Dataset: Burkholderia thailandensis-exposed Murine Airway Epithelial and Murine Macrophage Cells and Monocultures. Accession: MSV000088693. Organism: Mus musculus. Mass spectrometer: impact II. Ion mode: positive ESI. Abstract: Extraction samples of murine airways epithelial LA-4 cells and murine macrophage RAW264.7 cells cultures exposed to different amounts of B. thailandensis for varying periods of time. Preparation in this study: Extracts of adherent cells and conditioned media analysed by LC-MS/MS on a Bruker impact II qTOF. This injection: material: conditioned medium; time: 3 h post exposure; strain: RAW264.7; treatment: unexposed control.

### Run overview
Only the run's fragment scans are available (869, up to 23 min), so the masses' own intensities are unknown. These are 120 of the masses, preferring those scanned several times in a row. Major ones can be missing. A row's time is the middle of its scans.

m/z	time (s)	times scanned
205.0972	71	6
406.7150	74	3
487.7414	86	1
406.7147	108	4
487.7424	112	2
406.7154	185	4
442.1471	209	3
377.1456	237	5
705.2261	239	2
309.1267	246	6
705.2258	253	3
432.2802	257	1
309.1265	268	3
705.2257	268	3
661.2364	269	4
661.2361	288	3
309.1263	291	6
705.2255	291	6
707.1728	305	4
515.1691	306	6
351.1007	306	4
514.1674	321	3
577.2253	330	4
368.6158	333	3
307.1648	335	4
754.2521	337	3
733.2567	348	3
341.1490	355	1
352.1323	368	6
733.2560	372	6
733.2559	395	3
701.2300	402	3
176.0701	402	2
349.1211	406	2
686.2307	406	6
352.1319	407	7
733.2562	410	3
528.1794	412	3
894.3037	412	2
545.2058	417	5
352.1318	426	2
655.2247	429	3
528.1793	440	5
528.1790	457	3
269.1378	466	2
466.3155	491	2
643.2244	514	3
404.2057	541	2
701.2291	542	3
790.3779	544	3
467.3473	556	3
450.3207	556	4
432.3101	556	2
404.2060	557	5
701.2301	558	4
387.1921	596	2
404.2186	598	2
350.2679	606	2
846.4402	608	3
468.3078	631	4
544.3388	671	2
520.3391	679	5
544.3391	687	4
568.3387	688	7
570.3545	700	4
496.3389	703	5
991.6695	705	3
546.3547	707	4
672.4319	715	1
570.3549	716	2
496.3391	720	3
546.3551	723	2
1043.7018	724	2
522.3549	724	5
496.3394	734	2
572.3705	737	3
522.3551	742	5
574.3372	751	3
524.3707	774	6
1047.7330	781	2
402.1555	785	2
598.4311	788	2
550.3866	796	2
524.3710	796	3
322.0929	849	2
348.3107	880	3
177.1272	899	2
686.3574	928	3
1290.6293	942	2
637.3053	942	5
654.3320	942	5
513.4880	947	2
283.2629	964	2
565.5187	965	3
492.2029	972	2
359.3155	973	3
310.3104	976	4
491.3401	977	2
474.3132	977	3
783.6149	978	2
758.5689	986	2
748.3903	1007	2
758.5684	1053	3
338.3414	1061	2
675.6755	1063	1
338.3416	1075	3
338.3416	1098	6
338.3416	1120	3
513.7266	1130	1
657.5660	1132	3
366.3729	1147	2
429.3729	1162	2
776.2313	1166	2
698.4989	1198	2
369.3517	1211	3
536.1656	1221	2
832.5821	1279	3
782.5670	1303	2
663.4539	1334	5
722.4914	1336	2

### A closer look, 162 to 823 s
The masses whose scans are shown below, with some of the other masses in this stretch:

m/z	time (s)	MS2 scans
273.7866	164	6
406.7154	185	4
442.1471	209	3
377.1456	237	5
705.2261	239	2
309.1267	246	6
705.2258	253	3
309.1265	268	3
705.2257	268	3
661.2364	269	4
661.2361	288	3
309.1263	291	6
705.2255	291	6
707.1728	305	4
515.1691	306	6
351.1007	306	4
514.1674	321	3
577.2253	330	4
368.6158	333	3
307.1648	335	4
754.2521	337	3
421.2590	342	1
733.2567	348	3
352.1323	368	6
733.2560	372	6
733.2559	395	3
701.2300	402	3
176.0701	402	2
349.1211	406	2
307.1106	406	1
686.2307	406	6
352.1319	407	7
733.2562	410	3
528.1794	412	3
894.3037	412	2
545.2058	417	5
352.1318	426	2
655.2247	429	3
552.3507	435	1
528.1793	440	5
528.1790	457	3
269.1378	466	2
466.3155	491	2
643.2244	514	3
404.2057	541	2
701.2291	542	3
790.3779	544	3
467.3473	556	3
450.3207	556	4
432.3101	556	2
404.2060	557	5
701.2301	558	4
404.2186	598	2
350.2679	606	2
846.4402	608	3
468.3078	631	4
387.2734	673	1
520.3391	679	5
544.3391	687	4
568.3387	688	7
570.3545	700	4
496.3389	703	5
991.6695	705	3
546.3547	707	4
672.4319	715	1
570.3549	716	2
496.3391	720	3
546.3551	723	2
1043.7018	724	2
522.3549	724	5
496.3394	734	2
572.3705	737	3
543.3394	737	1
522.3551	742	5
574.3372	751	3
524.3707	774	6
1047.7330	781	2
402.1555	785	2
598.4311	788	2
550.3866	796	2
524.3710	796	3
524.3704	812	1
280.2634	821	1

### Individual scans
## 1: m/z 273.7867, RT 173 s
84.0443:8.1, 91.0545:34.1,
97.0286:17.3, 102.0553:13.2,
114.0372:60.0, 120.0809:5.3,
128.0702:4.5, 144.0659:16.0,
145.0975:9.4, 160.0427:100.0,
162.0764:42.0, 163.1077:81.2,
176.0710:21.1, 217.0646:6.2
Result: Unknown.

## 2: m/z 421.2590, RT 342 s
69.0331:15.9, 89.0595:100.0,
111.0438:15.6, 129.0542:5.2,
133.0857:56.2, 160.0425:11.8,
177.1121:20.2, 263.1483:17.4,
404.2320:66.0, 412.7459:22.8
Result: Neutral losses: NH3 to 404.2320. Low-mass fragments fit 133.0857 C6H13O3+, 111.0438 C6H7O2+, 89.0595 C4H9O2+. Possible markers: 133.0857 (polyethylene glycol unit), 89.0595 (polyethylene glycol unit).

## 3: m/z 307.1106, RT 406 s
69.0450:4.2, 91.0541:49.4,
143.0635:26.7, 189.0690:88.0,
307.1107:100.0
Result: Ion C15H19N2O3S+, likely [M+H]+ of C15H18N2O3S; structure open.
Peak assignments: m/z 307.1107 C15H19N2O3S+ (precursor) | m/z 189.0690 C7H13N2O2S+ (loss of C8H6O) | m/z 143.0635 C6H11N2S+ (loss of C9H8O3) | m/z 91.0541 C7H7+ | m/z 69.0450 C3H5N2+

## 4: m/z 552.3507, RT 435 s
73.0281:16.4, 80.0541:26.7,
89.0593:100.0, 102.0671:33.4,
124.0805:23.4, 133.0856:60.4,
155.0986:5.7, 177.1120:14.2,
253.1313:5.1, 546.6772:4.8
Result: Low-mass fragments fit 133.0856 C6H13O3+, 89.0593 C4H9O2+, 73.0281 C3H5O2+. Possible markers: 133.0856 (polyethylene glycol unit), 89.0593 (polyethylene glycol unit).

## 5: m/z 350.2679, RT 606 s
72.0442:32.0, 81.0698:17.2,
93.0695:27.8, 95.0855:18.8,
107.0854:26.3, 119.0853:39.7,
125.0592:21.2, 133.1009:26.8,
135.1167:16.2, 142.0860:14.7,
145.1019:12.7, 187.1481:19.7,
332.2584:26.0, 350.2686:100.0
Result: Ion C21H36NO3+, likely [M+H]+ of C21H35NO3; structure open.
Peak assignments: m/z 350.2686 C21H36NO3+ (precursor) | m/z 332.2584 C21H34NO2+ (loss of H2O) | m/z 187.1481 C14H19+ (loss of C7H17NO3) | m/z 145.1019 C11H13+ | m/z 142.0860 C7H12NO2+ | m/z 135.1167 C10H15+ | m/z 133.1009 C10H13+ | m/z 125.0592 C7H9O2+ | m/z 119.0853 C9H11+ | m/z 107.0854 C8H11+ | m/z 95.0855 C7H11+ | m/z 93.0695 C7H9+ | m/z 81.0698 C6H9+ | m/z 72.0442 C3H6NO+

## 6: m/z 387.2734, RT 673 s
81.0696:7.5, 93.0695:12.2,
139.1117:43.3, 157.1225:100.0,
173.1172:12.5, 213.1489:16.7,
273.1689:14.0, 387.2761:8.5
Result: Formula C21H38O6 ([M+H]+), rings plus double bonds: 3. No structure assigned.
Peak assignments: m/z 387.2761 C21H39O6+ (precursor) | m/z 273.1689 C14H25O5+ (loss of C7H14O) | m/z 213.1489 C12H21O3+ (loss of C9H18O3) | m/z 173.1172 C9H17O3+ | m/z 157.1225 C9H17O2+ | m/z 139.1117 C9H15O+ | m/z 93.0695 C7H9+ | m/z 81.0696 C6H9+

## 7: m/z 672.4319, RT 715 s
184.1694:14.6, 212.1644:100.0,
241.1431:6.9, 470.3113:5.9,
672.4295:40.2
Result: Ranked ion formulas (unconfirmed): C35H62NO11+, score 0.63. Under C35H62NO11+: assigned product ions: 470.3113 C25H44NO7+, 241.1431 C13H21O4+, 212.1644 C12H22NO2+, 184.1694 C11H22NO+.

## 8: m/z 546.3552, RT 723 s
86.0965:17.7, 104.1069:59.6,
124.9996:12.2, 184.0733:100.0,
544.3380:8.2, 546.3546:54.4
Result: Level 3: LPC 20:3 | C28H52NO7P | [M+H]+.
Peak assignments: m/z 546.3546 C28H53NO7P+ (precursor) | m/z 184.0733 C5H15NO4P+ | m/z 124.9996 C2H6O4P+ | m/z 104.1069 C5H14NO+ | m/z 86.0965 C5H12N+

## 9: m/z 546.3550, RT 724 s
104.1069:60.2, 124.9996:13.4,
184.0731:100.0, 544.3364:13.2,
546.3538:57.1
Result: Fragments are those of a lysophosphatidylcholine. Mass fits LPC 20:3, C28H52NO7P, as [M+H]+. The chain is known only by its carbons and double bonds.
Peak assignments: m/z 546.3538 C28H53NO7P+ (precursor) | m/z 184.0731 C5H15NO4P+ | m/z 124.9996 C2H6O4P+ | m/z 104.1069 C5H14NO+

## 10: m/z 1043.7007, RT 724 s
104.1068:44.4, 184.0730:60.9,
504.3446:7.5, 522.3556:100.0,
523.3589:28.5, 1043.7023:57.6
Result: Ion formula C52H105N2O14P2+; adduct and structure open.

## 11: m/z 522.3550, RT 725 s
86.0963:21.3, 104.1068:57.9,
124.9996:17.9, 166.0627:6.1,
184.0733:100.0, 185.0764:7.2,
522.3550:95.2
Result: Lipid: LPC 18:1 (C26H52NO7P, [M+H]+).
Peak assignments: m/z 522.3550 C26H53NO7P+ (precursor) | m/z 184.0733 C5H15NO4P+ | m/z 166.0627 C5H13NO3P+ | m/z 124.9996 C2H6O4P+ | m/z 104.1068 C5H14NO+ | m/z 86.0963 C5H12N+

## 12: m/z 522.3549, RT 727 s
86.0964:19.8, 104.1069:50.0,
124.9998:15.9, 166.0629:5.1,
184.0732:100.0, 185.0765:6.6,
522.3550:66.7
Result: LPC 18:1, C26H52NO7P, [M+H]+; lysophosphatidylcholine by its class-specific fragments. Double-bond position and branching are not determined.
Peak assignments: m/z 522.3550 C26H53NO7P+ (precursor) | m/z 184.0732 C5H15NO4P+ | m/z 166.0629 C5H13NO3P+ | m/z 124.9998 C2H6O4P+ | m/z 104.1069 C5H14NO+ | m/z 86.0964 C5H12N+

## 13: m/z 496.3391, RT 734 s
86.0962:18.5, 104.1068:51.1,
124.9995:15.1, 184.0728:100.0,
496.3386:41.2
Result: Fragments are those of a lysophosphatidylcholine. Mass fits LPC 16:0, C24H50NO7P, as [M+H]+.
Peak assignments: m/z 496.3386 C24H51NO7P+ (precursor) | m/z 184.0728 C5H15NO4P+ | m/z 124.9995 C2H6O4P+ | m/z 104.1068 C5H14NO+ | m/z 86.0962 C5H12N+

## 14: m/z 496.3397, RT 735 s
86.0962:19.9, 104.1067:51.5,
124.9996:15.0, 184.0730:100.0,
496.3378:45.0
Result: LPC 16:0, C24H50NO7P, [M+H]+; lysophosphatidylcholine by its class-specific fragments.
Peak assignments: m/z 496.3378 C24H51NO7P+ (precursor) | m/z 184.0730 C5H15NO4P+ | m/z 124.9996 C2H6O4P+ | m/z 104.1067 C5H14NO+ | m/z 86.0962 C5H12N+

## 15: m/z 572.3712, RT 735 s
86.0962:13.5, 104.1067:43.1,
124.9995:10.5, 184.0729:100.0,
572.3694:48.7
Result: Lipid: LPC 22:4 (C30H54NO7P, [M+H]+).
Peak assignments: m/z 572.3694 C30H55NO7P+ (precursor) | m/z 184.0729 C5H15NO4P+ | m/z 124.9995 C2H6O4P+ | m/z 104.1067 C5H14NO+ | m/z 86.0962 C5H12N+

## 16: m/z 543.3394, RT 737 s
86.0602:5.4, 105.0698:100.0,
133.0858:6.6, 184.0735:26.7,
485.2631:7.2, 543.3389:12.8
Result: Low-mass fragments fit 133.0858 C6H13O3+, 105.0698 C8H9+, 86.0602 C4H8NO+.

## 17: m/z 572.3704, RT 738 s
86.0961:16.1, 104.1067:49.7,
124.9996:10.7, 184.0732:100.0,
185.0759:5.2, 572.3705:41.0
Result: Lipid: LPC 22:4 (C30H54NO7P, [M+H]+).
Peak assignments: m/z 572.3705 C30H55NO7P+ (precursor) | m/z 184.0732 C5H15NO4P+ | m/z 124.9996 C2H6O4P+ | m/z 104.1067 C5H14NO+ | m/z 86.0961 C5H12N+

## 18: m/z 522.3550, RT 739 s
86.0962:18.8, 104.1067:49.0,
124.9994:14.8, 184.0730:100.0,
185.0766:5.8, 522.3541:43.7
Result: lysophosphatidylcholine; LPC 18:1; C26H52NO7P; [M+H]+.
Peak assignments: m/z 522.3541 C26H53NO7P+ (precursor) | m/z 184.0730 C5H15NO4P+ | m/z 124.9994 C2H6O4P+ | m/z 104.1067 C5H14NO+ | m/z 86.0962 C5H12N+

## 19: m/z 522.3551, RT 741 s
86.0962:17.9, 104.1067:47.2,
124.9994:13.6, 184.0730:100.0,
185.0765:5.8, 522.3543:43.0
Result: [M+H]+ of LPC 18:1, C26H52NO7P (rule-based lipid annotation).
Peak assignments: m/z 522.3543 C26H53NO7P+ (precursor) | m/z 184.0730 C5H15NO4P+ | m/z 124.9994 C2H6O4P+ | m/z 104.1067 C5H14NO+ | m/z 86.0962 C5H12N+

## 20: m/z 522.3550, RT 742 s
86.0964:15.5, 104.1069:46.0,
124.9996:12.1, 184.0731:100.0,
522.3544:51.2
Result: Ion formula C26H53NO7P+; adduct and structure open.
Peak assignments: m/z 522.3544 C26H53NO7P+ (precursor) | m/z 184.0731 C5H15NO4P+ | m/z 124.9996 C2H6O4P+ | m/z 104.1069 C5H14NO+ | m/z 86.0964 C5H12N+

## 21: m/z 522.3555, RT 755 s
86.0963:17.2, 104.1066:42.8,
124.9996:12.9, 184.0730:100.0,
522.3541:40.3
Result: lysophosphatidylcholine; LPC 18:1; C26H52NO7P; [M+H]+.
Peak assignments: m/z 522.3541 C26H53NO7P+ (precursor) | m/z 184.0730 C5H15NO4P+ | m/z 124.9996 C2H6O4P+ | m/z 104.1066 C5H14NO+ | m/z 86.0963 C5H12N+

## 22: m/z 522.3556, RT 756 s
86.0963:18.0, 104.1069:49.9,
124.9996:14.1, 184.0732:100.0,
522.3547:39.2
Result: Level 3: LPC 18:1 | C26H52NO7P | [M+H]+.
Peak assignments: m/z 522.3547 C26H53NO7P+ (precursor) | m/z 184.0732 C5H15NO4P+ | m/z 124.9996 C2H6O4P+ | m/z 104.1069 C5H14NO+ | m/z 86.0963 C5H12N+

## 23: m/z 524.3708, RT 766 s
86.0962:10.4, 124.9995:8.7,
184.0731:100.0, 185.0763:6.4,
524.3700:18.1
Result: Lipid: LPC 18:0 (C26H54NO7P, [M+H]+).
Peak assignments: m/z 524.3700 C26H55NO7P+ (precursor) | m/z 184.0731 C5H15NO4P+ | m/z 124.9995 C2H6O4P+ | m/z 86.0962 C5H12N+

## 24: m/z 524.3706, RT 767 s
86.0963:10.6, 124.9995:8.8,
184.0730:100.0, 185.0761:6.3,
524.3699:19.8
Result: lysophosphatidylcholine; LPC 18:0; C26H54NO7P; [M+H]+.
Peak assignments: m/z 524.3699 C26H55NO7P+ (precursor) | m/z 184.0730 C5H15NO4P+ | m/z 124.9995 C2H6O4P+ | m/z 86.0963 C5H12N+

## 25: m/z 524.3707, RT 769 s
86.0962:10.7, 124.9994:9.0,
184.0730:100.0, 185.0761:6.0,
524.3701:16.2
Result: Lipid: LPC 18:0 (C26H54NO7P, [M+H]+).
Peak assignments: m/z 524.3701 C26H55NO7P+ (precursor) | m/z 184.0730 C5H15NO4P+ | m/z 124.9994 C2H6O4P+ | m/z 86.0962 C5H12N+

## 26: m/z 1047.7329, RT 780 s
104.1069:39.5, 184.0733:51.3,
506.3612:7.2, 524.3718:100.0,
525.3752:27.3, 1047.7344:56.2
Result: Ion formula C52H109N2O14P2+; adduct and structure open.

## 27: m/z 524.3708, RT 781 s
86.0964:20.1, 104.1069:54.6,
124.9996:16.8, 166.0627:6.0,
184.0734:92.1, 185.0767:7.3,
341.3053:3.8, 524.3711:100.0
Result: Lipid: LPC 18:0 (C26H54NO7P, [M+H]+).
Peak assignments: m/z 524.3711 C26H55NO7P+ (precursor) | m/z 341.3053 C21H41O3+ (loss of C5H14NO4P) | m/z 184.0734 C5H15NO4P+ | m/z 166.0627 C5H13NO3P+ | m/z 124.9996 C2H6O4P+ | m/z 104.1069 C5H14NO+ | m/z 86.0964 C5H12N+

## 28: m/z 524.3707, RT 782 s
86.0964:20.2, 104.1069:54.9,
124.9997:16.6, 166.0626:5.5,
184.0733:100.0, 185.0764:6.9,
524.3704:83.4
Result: lysophosphatidylcholine; LPC 18:0; C26H54NO7P; [M+H]+.
Peak assignments: m/z 524.3704 C26H55NO7P+ (precursor) | m/z 184.0733 C5H15NO4P+ | m/z 166.0626 C5H13NO3P+ | m/z 124.9997 C2H6O4P+ | m/z 104.1069 C5H14NO+ | m/z 86.0964 C5H12N+

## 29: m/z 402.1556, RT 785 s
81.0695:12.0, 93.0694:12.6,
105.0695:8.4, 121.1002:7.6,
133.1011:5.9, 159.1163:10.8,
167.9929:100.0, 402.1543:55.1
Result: Low-mass fragments fit 159.1163 C12H15+, 133.1011 C10H13+, 105.0695 C8H9+, 93.0694 C7H9+, 81.0695 C6H9+. Ranked ion formulas (unconfirmed): C21H24NO7+, score 0.29.

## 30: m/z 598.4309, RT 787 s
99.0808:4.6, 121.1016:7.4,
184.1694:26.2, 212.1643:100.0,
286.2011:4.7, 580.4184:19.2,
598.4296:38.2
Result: Ion C33H60NO8+; neutral C33H59NO8, RDBE 5; structure open.
Peak assignments: m/z 598.4296 C33H60NO8+ (precursor) | m/z 580.4184 C33H58NO7+ (loss of H2O) | m/z 286.2011 C15H28NO4+ | m/z 212.1643 C12H22NO2+ | m/z 184.1694 C11H22NO+ | m/z 121.1016 C9H13+ | m/z 99.0808 C6H11O+

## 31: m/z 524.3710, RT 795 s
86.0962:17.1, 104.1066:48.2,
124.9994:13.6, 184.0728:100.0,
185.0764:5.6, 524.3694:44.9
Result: Lipid: LPC 18:0 (C26H54NO7P, [M+H]+). The spectrum gives chain length, not branching or attachment site.
Peak assignments: m/z 524.3694 C26H55NO7P+ (precursor) | m/z 184.0728 C5H15NO4P+ | m/z 124.9994 C2H6O4P+ | m/z 104.1066 C5H14NO+ | m/z 86.0962 C5H12N+

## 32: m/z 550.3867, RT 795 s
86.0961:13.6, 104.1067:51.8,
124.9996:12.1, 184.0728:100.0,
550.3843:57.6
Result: lysophosphatidylcholine; LPC 20:1; C28H56NO7P; [M+H]+.
Peak assignments: m/z 550.3843 C28H57NO7P+ (precursor) | m/z 184.0728 C5H15NO4P+ | m/z 124.9996 C2H6O4P+ | m/z 104.1067 C5H14NO+ | m/z 86.0961 C5H12N+

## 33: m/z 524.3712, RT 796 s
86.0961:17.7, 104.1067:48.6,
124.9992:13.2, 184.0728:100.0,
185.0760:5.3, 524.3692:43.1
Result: Level 3: LPC 18:0 | C26H54NO7P | [M+H]+.
Peak assignments: m/z 524.3692 C26H55NO7P+ (precursor) | m/z 184.0728 C5H15NO4P+ | m/z 124.9992 C2H6O4P+ | m/z 104.1067 C5H14NO+ | m/z 86.0961 C5H12N+

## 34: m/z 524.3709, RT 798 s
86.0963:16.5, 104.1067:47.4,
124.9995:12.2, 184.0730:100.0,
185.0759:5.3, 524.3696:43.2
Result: Level 3: LPC 18:0 | C26H54NO7P | [M+H]+.
Peak assignments: m/z 524.3696 C26H55NO7P+ (precursor) | m/z 184.0730 C5H15NO4P+ | m/z 124.9995 C2H6O4P+ | m/z 104.1067 C5H14NO+ | m/z 86.0963 C5H12N+

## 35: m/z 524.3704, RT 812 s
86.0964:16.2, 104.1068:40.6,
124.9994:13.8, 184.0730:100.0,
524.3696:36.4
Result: lysophosphatidylcholine; LPC 18:0; C26H54NO7P; [M+H]+.
Peak assignments: m/z 524.3696 C26H55NO7P+ (precursor) | m/z 184.0730 C5H15NO4P+ | m/z 124.9994 C2H6O4P+ | m/z 104.1068 C5H14NO+ | m/z 86.0964 C5H12N+

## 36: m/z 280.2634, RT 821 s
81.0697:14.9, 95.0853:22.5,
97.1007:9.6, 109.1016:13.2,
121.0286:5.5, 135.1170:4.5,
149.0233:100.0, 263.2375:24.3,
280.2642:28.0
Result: Ion formula C18H34NO+; adduct and structure open. A better scan would help confirm this.

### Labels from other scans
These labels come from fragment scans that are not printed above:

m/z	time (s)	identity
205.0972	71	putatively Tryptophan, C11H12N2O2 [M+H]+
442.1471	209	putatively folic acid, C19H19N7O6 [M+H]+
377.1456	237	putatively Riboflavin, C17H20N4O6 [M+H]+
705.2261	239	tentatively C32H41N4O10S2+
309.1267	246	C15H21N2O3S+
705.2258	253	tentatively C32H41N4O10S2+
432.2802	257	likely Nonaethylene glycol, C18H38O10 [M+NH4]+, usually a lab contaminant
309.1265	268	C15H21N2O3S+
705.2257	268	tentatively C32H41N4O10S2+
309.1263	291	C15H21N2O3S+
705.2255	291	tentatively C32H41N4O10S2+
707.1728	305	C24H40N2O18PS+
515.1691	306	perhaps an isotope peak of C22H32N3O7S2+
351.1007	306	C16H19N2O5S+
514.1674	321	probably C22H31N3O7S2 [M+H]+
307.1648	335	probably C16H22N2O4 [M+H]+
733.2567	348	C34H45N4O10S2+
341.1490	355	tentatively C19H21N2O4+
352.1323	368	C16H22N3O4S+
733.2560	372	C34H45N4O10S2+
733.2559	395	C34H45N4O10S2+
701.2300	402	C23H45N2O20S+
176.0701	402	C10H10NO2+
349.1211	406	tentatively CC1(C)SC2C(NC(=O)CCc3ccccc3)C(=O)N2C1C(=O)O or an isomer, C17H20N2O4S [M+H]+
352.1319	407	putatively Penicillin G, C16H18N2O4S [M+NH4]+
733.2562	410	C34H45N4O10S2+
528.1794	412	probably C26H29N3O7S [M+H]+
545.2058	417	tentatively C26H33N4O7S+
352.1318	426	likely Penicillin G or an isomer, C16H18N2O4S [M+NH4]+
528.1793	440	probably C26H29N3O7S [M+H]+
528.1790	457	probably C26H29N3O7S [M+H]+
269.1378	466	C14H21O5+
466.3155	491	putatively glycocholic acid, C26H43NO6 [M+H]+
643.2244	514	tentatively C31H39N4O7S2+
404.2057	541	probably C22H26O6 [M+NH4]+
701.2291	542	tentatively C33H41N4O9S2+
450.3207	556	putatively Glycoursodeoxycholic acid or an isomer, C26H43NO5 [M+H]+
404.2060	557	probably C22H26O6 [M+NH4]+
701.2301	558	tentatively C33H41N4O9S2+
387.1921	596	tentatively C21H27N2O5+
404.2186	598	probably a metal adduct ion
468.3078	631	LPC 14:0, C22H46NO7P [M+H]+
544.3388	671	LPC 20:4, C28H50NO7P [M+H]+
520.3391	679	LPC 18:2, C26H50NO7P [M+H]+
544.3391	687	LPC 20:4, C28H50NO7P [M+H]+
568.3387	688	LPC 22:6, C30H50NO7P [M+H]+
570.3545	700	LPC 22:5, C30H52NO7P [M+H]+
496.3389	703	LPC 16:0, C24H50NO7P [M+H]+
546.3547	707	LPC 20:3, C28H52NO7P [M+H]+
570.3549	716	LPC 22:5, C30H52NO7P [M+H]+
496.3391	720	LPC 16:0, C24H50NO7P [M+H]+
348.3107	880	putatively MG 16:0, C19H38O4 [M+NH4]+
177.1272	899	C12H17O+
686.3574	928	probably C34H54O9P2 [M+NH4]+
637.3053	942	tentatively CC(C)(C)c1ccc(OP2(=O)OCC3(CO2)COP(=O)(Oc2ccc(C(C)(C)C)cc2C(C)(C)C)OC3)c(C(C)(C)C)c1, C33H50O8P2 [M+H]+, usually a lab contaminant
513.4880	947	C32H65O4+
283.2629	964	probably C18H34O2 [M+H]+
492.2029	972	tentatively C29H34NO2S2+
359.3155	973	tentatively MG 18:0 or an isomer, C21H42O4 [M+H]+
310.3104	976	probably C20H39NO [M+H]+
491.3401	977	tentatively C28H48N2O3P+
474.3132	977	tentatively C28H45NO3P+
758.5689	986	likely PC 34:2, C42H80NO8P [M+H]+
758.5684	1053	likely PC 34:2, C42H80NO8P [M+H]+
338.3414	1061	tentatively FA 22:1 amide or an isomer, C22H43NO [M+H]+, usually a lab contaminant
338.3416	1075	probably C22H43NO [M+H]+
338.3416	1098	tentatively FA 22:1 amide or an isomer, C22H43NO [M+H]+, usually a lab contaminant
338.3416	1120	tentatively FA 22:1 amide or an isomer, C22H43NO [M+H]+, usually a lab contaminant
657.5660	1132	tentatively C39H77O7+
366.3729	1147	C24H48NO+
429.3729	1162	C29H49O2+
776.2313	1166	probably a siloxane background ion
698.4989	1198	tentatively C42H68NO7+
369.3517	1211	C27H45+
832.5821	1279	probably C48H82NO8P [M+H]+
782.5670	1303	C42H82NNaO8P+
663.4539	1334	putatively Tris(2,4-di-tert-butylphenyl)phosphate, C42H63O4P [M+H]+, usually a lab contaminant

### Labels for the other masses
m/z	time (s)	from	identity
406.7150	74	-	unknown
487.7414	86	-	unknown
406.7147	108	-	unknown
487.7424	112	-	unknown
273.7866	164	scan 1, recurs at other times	unknown (perhaps background, or a peak's tail)
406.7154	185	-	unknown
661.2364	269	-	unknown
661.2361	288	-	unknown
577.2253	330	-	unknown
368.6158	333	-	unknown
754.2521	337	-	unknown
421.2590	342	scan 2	unknown
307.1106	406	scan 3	probably C15H18N2O3S [M+H]+
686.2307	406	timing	probably [2M+NH4]+ of the molecule that gives 352.1319 (putatively Penicillin G)
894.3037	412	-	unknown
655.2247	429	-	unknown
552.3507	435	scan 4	unknown
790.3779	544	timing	probably [2M+NH4]+ of the molecule that gives 404.2057 (C22H26O6)
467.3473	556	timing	probably [M+NH4]+ of the molecule that gives 450.3207 (putatively Glycoursodeoxycholic acid or an isomer)
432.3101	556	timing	probably [M+H-H2O]+ of the molecule that gives 450.3207 (putatively Glycoursodeoxycholic acid or an isomer)
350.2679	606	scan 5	probably C21H35NO3 [M+H]+
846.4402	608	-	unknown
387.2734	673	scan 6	probably C21H38O6 [M+H]+
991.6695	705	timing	probably [2M+H]+ of the molecule that gives 496.3389 (LPC 16:0)
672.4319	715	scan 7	unknown
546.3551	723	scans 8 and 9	LPC 20:3, C28H52NO7P [M+H]+
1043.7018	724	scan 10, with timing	probably [2M+H]+ of the molecule that gives 522.3549 (LPC 18:1)
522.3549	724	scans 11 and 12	LPC 18:1, C26H52NO7P [M+H]+
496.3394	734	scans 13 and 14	LPC 16:0, C24H50NO7P [M+H]+
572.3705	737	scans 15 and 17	LPC 22:4, C30H54NO7P [M+H]+
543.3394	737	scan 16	unknown
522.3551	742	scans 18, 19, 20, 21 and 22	LPC 18:1, C26H52NO7P [M+H]+
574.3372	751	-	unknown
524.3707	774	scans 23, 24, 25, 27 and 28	LPC 18:0, C26H54NO7P [M+H]+
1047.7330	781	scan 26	probably C52H109N2O14P2+
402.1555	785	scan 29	unknown
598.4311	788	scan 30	C33H60NO8+
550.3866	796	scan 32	LPC 20:1, C28H56NO7P [M+H]+
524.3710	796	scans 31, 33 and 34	LPC 18:0, C26H54NO7P [M+H]+
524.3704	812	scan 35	LPC 18:0, C26H54NO7P [M+H]+
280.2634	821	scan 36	probably C18H34NO+
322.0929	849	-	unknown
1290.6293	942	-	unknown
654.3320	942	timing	probably [M+NH4]+ of the molecule that gives 637.3053 (C33H50O8P2), usually a lab contaminant
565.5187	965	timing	probably [2M+H]+ of the molecule that gives 283.2629 (C18H34O2)
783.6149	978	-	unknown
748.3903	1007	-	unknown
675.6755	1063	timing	probably [2M+H]+ of the molecule that gives 338.3414 (tentatively FA 22:1 amide or an isomer), usually a lab contaminant
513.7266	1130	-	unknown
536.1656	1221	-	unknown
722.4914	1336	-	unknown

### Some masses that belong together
- At 407 s, 2 masses probably come from one molecule, putatively Penicillin G (C16H18N2O4S): 352.1319 [M+NH4]+ and 686.2307 [2M+NH4]+.
- At 541 s, 2 masses probably come from one molecule, C22H26O6: 404.2057 [M+NH4]+ and 790.3779 [2M+NH4]+.
- At 556 s, 3 masses probably come from one molecule, putatively Glycoursodeoxycholic acid or an isomer (C26H43NO5): 450.3207 [M+H]+, 467.3473 [M+NH4]+ and 432.3101 [M+H-H2O]+.
- At 703 s, 2 masses probably come from one molecule, LPC 16:0 (C24H50NO7P): 496.3389 [M+H]+ and 991.6695 [2M+H]+.
- At 724 s, 2 masses probably come from one molecule, LPC 18:1 (C26H52NO7P): 522.3549 [M+H]+ and 1043.7018 [2M+H]+.
- At 942 s, 2 masses probably come from one molecule, tentatively CC(C)(C)c1ccc(OP2(=O)OCC3(CO2)COP(=O)(Oc2ccc(C(C)(C)C)cc2C(C)(C)C)OC3)c(C(C)(C)C)c1 (C33H50O8P2), usually a lab contaminant: 637.3053 [M+H]+ and 654.3320 [M+NH4]+.
- At 964 s, 2 masses probably come from one molecule, C18H34O2: 283.2629 [M+H]+ and 565.5187 [2M+H]+.
- At 1061 s, 2 masses probably come from one molecule, tentatively FA 22:1 amide or an isomer (C22H43NO), usually a lab contaminant: 338.3414 [M+H]+ and 675.6755 [2M+H]+.